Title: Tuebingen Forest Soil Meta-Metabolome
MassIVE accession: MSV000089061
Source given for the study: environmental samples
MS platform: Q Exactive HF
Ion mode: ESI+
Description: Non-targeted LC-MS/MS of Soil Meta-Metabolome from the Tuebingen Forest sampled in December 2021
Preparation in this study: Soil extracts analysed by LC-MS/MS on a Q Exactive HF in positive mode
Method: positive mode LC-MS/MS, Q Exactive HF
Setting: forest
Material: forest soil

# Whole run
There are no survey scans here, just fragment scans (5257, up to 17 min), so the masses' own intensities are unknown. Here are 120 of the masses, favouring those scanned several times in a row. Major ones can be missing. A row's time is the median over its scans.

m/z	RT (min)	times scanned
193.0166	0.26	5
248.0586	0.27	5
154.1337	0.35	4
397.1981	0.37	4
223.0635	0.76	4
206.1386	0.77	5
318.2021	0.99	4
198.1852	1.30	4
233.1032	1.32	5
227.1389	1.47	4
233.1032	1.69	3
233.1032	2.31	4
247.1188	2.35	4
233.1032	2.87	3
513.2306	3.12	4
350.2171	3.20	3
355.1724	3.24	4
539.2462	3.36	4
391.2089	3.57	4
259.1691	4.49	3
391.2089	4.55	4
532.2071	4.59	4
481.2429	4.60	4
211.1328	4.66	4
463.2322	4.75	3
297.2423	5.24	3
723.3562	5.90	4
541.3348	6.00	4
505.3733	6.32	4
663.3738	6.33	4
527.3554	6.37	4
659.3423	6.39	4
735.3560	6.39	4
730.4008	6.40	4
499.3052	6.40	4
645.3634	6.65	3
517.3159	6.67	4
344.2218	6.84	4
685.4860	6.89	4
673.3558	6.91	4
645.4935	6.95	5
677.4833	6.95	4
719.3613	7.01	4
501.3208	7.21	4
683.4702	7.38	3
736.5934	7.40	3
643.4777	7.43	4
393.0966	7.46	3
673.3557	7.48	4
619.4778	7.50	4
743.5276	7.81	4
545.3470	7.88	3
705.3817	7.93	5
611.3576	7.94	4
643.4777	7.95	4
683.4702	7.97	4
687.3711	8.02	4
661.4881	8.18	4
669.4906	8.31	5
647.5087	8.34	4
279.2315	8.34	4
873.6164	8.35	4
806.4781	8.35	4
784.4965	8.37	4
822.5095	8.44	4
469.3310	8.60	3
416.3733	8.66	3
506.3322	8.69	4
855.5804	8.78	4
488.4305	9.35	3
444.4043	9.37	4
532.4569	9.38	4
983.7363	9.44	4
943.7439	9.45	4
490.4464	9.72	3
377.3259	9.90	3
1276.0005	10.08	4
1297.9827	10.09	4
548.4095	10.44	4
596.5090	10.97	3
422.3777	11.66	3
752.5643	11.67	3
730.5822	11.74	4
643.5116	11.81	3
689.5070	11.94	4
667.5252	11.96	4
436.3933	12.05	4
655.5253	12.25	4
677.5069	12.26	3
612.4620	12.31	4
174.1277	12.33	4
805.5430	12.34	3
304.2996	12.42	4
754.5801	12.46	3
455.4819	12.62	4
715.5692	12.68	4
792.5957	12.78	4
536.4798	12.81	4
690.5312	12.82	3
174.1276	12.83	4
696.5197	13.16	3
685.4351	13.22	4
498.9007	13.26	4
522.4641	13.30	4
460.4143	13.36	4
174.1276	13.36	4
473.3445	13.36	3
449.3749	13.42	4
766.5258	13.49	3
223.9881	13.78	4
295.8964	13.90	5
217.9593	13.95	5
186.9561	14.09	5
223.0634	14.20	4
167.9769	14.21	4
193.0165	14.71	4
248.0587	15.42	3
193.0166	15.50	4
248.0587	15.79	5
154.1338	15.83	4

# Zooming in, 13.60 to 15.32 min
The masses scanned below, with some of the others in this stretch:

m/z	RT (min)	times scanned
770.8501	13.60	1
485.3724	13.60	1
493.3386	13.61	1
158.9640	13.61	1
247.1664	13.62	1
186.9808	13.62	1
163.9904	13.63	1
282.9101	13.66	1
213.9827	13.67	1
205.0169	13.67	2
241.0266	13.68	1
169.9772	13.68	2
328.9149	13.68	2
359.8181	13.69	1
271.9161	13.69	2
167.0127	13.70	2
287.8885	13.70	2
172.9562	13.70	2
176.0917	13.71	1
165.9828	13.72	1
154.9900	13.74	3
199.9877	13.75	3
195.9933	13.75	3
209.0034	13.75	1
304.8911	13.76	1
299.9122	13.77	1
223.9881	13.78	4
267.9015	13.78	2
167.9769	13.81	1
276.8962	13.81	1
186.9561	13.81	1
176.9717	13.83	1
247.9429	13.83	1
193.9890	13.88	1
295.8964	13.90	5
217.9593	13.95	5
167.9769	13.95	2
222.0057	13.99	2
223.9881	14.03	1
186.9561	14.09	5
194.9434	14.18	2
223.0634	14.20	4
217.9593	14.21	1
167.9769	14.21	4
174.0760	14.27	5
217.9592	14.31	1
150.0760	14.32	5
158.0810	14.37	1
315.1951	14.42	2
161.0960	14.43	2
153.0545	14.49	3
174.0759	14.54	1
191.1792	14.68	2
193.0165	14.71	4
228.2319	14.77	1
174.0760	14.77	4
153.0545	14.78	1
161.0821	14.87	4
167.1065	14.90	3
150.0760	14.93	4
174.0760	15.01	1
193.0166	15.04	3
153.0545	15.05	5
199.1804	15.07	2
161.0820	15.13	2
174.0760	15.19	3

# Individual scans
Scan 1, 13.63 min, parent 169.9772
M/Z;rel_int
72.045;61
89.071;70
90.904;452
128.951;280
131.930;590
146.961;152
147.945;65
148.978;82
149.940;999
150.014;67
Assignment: Likely inorganic or metal-containing ion.

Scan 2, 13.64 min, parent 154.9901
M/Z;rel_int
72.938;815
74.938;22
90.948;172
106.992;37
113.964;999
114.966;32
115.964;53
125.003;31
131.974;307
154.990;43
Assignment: Likely inorganic or metal-containing ion.

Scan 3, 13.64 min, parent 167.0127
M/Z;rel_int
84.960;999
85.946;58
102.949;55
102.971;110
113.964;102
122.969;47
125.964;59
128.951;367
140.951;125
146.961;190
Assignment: Likely inorganic or metal-containing ion.

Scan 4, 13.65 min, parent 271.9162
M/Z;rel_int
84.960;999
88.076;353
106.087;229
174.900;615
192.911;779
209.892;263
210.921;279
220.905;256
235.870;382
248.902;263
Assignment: Likely inorganic or metal-containing ion.

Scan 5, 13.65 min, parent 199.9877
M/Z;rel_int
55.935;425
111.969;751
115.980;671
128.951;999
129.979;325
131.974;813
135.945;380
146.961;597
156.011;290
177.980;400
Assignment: Likely inorganic or metal-containing ion.

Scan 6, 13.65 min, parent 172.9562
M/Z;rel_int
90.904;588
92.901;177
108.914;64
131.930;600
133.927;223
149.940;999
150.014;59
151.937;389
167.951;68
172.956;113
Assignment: Likely inorganic or metal-containing ion.

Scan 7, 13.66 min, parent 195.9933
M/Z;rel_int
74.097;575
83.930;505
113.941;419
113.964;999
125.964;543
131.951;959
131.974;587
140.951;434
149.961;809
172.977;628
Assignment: Likely inorganic or metal-containing ion.

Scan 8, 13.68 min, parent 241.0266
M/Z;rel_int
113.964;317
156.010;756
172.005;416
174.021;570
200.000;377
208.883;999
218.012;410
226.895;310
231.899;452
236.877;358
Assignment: Likely inorganic or metal-containing ion.

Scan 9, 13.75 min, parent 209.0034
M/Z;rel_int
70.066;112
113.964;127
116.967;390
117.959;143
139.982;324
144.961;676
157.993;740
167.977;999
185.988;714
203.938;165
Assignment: Likely inorganic or metal-containing ion.

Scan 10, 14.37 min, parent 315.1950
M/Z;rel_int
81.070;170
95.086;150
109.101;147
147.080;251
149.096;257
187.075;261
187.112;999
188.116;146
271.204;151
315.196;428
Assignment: Composition C20H27O3+; not identified further. Class: Prenol lipids.

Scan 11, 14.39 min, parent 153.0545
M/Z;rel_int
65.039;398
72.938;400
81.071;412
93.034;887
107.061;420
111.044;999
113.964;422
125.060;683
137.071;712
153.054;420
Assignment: Composition C8H9O3+; not identified further.
Structure candidates for C8H8O3 [M+H]+, most likely first: Tetrahydrophthalic anhydride, O=C1OC(=O)C2CC=CCC12: 0.16; 3-Hydroxyphenylacetic acid, O=C(O)Cc1cccc(O)c1: 0.09; 4,10-dioxatricyclo[5.2.1.02,6]dec-8-en-3-one, O=C1OCC2C3C=CC(O3)C12: 0.08; something else: 0.67

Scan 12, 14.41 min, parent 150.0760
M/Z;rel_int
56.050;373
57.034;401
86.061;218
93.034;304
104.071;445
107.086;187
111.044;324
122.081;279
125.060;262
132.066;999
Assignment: Likely formula C5H11NO4 ([M+H]+, ion C5H12NO4+).

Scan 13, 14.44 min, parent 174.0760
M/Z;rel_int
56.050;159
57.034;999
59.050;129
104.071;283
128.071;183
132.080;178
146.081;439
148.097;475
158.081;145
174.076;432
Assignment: Composition C7H12NO4+; not identified further.
Structure candidates for C7H11NO4 [M+H]+, most likely first: 2-(2-oxobutanoylamino)propanoic acid, CCC(=O)C(=O)NC(C)C(=O)O: 0.19; something else: 0.81

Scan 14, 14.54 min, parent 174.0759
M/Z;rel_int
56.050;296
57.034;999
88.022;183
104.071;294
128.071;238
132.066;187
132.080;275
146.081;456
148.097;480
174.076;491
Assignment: Composition C7H12NO4+; not identified further.
Structure candidates for C7H11NO4 [M+H]+, most likely first: 2-(2-oxobutanoylamino)propanoic acid, CCC(=O)C(=O)NC(C)C(=O)O: 0.19; something else: 0.81

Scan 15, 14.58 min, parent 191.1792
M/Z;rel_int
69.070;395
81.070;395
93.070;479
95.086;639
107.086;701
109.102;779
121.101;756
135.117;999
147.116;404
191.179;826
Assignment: Composition C14H23+; not identified further.

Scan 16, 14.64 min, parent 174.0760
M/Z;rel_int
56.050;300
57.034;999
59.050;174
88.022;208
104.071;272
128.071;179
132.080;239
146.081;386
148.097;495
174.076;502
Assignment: Composition C7H12NO4+; not identified further.
Structure candidates for C7H11NO4 [M+H]+, most likely first: 2-(2-oxobutanoylamino)propanoic acid, CCC(=O)C(=O)NC(C)C(=O)O: 0.19; something else: 0.81

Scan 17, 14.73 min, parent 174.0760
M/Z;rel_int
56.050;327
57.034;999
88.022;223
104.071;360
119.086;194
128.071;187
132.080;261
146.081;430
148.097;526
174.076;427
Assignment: Composition C7H12NO4+; not identified further.
Structure candidates for C7H11NO4 [M+H]+, most likely first: 2-(2-oxobutanoylamino)propanoic acid, CCC(=O)C(=O)NC(C)C(=O)O: 0.19; something else: 0.81

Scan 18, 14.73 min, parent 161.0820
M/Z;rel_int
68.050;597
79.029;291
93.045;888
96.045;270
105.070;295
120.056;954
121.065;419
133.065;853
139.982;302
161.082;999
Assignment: Composition C8H9N4+; not identified further.

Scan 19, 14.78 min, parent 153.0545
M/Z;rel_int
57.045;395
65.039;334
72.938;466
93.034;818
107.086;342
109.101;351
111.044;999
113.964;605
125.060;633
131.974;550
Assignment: Composition C8H9O3+; not identified further.

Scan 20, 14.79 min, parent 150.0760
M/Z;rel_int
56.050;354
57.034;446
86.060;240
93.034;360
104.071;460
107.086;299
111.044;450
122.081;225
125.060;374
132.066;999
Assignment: Likely formula C5H11NO4 ([M+H]+, ion C5H12NO4+).

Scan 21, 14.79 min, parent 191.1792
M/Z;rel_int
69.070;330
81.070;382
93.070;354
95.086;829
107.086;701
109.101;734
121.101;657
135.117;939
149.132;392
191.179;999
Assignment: Composition C14H23+; not identified further.

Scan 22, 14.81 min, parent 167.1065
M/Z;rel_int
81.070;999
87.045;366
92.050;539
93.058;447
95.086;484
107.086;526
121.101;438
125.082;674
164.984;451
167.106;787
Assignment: Likely formula C10H14O2 ([M+H]+, ion C10H15O2+).
Structure candidates for C10H14O2 [M+H]+, most likely first: Perillic acid, C=C(C)C1CC=C(C(=O)O)CC1: 0.06; Nepetalactone, CC1=COC(=O)C2C(C)CCC12: 0.04; something else: 0.90

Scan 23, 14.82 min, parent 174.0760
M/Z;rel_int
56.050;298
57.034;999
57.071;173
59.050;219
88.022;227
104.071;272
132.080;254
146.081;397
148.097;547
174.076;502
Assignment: Composition C7H12NO4+; not identified further.
Structure candidates for C7H11NO4 [M+H]+, most likely first: 2-(2-oxobutanoylamino)propanoic acid, CCC(=O)C(=O)NC(C)C(=O)O: 0.19; something else: 0.81

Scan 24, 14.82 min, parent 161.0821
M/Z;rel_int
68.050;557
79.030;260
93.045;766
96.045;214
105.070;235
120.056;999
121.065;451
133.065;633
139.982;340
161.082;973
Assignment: Composition C8H9N4+; not identified further.

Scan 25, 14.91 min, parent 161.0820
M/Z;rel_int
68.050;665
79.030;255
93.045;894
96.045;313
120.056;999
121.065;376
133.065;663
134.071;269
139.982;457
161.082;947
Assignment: Composition C8H9N4+; not identified further.

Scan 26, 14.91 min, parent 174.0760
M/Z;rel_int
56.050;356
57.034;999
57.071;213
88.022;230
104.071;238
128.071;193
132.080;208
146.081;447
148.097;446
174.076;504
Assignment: Composition C7H12NO4+; not identified further.
Structure candidates for C7H11NO4 [M+H]+, most likely first: 2-(2-oxobutanoylamino)propanoic acid, CCC(=O)C(=O)NC(C)C(=O)O: 0.19; something else: 0.81

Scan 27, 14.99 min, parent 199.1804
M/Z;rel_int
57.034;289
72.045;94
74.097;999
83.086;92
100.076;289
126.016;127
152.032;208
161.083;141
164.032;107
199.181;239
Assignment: Likely formula C11H22N2O ([M+H]+, ion C11H23N2O+).
Structure candidates for C11H22N2O [M+H]+, most likely first: 3-cyclohexyl-1,1-diethylurea, CCN(CC)C(=O)NC1CCCCC1: 0.29; something else: 0.71

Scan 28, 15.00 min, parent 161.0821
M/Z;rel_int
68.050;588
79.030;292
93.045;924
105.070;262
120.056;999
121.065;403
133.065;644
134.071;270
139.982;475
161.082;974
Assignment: Composition C8H9N4+; not identified further.

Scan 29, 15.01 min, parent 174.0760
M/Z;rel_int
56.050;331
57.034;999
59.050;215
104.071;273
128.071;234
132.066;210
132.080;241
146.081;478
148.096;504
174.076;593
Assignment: Composition C7H12NO4+; not identified further.
Structure candidates for C7H11NO4 [M+H]+, most likely first: 2-(2-oxobutanoylamino)propanoic acid, CCC(=O)C(=O)NC(C)C(=O)O: 0.19; something else: 0.81

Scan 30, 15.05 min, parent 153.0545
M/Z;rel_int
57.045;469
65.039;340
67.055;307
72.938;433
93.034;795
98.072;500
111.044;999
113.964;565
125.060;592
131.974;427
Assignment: Composition C8H9O3+; not identified further.

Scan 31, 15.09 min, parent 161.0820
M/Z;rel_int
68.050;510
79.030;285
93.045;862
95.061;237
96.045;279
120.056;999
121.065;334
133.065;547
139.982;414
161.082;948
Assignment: Composition C8H9N4+; not identified further.

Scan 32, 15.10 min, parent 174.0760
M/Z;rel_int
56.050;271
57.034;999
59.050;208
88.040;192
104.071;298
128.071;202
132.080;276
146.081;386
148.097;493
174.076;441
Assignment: Composition C7H12NO4+; not identified further.
Structure candidates for C7H11NO4 [M+H]+, most likely first: 2-(2-oxobutanoylamino)propanoic acid, CCC(=O)C(=O)NC(C)C(=O)O: 0.19; something else: 0.81

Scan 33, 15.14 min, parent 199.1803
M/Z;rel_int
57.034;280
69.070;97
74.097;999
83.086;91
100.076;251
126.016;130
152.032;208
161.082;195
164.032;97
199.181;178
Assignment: Likely formula C11H22N2O ([M+H]+, ion C11H23N2O+).
Structure candidates for C11H22N2O [M+H]+, most likely first: 3-cyclohexyl-1,1-diethylurea, CCN(CC)C(=O)NC1CCCCC1: 0.29; something else: 0.71

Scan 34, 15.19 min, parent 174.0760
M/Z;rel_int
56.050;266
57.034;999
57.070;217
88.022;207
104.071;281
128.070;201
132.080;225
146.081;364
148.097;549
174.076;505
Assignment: Composition C7H12NO4+; not identified further.
Structure candidates for C7H11NO4 [M+H]+, most likely first: 2-(2-oxobutanoylamino)propanoic acid, CCC(=O)C(=O)NC(C)C(=O)O: 0.19; something else: 0.81

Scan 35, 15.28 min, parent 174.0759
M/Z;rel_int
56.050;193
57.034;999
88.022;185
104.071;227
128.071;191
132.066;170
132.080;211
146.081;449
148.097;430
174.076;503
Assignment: Composition C7H12NO4+; not identified further.
Structure candidates for C7H11NO4 [M+H]+, most likely first: 2-(2-oxobutanoylamino)propanoic acid, CCC(=O)C(=O)NC(C)C(=O)O: 0.19; something else: 0.81

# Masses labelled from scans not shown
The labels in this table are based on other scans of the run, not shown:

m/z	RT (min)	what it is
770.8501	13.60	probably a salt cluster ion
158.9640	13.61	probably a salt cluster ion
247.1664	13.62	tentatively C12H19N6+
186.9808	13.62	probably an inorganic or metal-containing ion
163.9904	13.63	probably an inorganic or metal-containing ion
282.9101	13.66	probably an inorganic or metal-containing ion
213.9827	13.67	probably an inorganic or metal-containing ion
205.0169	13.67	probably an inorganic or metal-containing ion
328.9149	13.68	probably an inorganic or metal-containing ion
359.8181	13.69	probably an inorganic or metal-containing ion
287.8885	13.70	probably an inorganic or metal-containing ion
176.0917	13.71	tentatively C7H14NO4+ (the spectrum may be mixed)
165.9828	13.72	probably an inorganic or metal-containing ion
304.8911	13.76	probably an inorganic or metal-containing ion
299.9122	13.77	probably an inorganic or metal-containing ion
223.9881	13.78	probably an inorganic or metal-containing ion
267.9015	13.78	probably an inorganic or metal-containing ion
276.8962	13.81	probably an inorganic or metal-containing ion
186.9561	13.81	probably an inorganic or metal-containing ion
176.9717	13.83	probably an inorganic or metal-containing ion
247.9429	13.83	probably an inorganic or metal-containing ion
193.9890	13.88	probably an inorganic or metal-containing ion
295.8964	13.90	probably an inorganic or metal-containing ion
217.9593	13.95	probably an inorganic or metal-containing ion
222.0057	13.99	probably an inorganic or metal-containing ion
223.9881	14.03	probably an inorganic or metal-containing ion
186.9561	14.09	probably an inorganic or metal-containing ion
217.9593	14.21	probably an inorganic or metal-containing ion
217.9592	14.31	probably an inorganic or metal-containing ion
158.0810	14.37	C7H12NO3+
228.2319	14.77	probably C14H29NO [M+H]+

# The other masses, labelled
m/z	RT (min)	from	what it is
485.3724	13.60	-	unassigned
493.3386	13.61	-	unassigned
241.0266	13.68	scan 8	probably an inorganic or metal-containing ion
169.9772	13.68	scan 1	probably an inorganic or metal-containing ion
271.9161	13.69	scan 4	probably an inorganic or metal-containing ion
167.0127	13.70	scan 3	probably an inorganic or metal-containing ion
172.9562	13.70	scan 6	probably an inorganic or metal-containing ion
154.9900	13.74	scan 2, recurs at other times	probably an inorganic or metal-containing ion (perhaps background, or a peak's tail)
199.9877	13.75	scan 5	probably an inorganic or metal-containing ion
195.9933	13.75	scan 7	probably an inorganic or metal-containing ion
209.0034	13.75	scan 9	probably an inorganic or metal-containing ion
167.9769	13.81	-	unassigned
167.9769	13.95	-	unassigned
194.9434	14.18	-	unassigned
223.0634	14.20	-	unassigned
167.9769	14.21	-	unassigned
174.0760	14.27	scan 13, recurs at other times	C7H12NO4+ (perhaps background, or a peak's tail)
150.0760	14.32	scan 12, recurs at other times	probably C5H11NO4 [M+H]+ (perhaps background, or a peak's tail)
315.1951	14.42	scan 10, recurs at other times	C20H27O3+ (perhaps background, or a peak's tail)
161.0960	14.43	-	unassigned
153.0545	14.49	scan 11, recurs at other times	C8H9O3+ (perhaps background, or a peak's tail)
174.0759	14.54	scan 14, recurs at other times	C7H12NO4+ (perhaps background, or a peak's tail)
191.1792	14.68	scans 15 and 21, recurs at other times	C14H23+ (perhaps background, or a peak's tail)
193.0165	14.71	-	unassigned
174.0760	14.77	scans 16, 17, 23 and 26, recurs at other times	C7H12NO4+ (perhaps background, or a peak's tail)
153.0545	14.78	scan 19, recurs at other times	C8H9O3+ (perhaps background, or a peak's tail)
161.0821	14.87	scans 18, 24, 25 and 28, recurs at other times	C8H9N4+ (perhaps background, or a peak's tail)
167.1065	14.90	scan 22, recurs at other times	probably C10H14O2 [M+H]+ (perhaps background, or a peak's tail)
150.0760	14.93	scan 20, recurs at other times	probably C5H11NO4 [M+H]+ (perhaps background, or a peak's tail)
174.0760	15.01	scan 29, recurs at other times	C7H12NO4+ (perhaps background, or a peak's tail)
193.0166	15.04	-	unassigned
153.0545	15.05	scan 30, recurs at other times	C8H9O3+ (perhaps background, or a peak's tail)
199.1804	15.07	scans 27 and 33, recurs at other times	probably C11H22N2O [M+H]+ (perhaps background, or a peak's tail)
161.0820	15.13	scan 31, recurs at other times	C8H9N4+ (perhaps background, or a peak's tail)
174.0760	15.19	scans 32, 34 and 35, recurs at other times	C7H12NO4+ (perhaps background, or a peak's tail)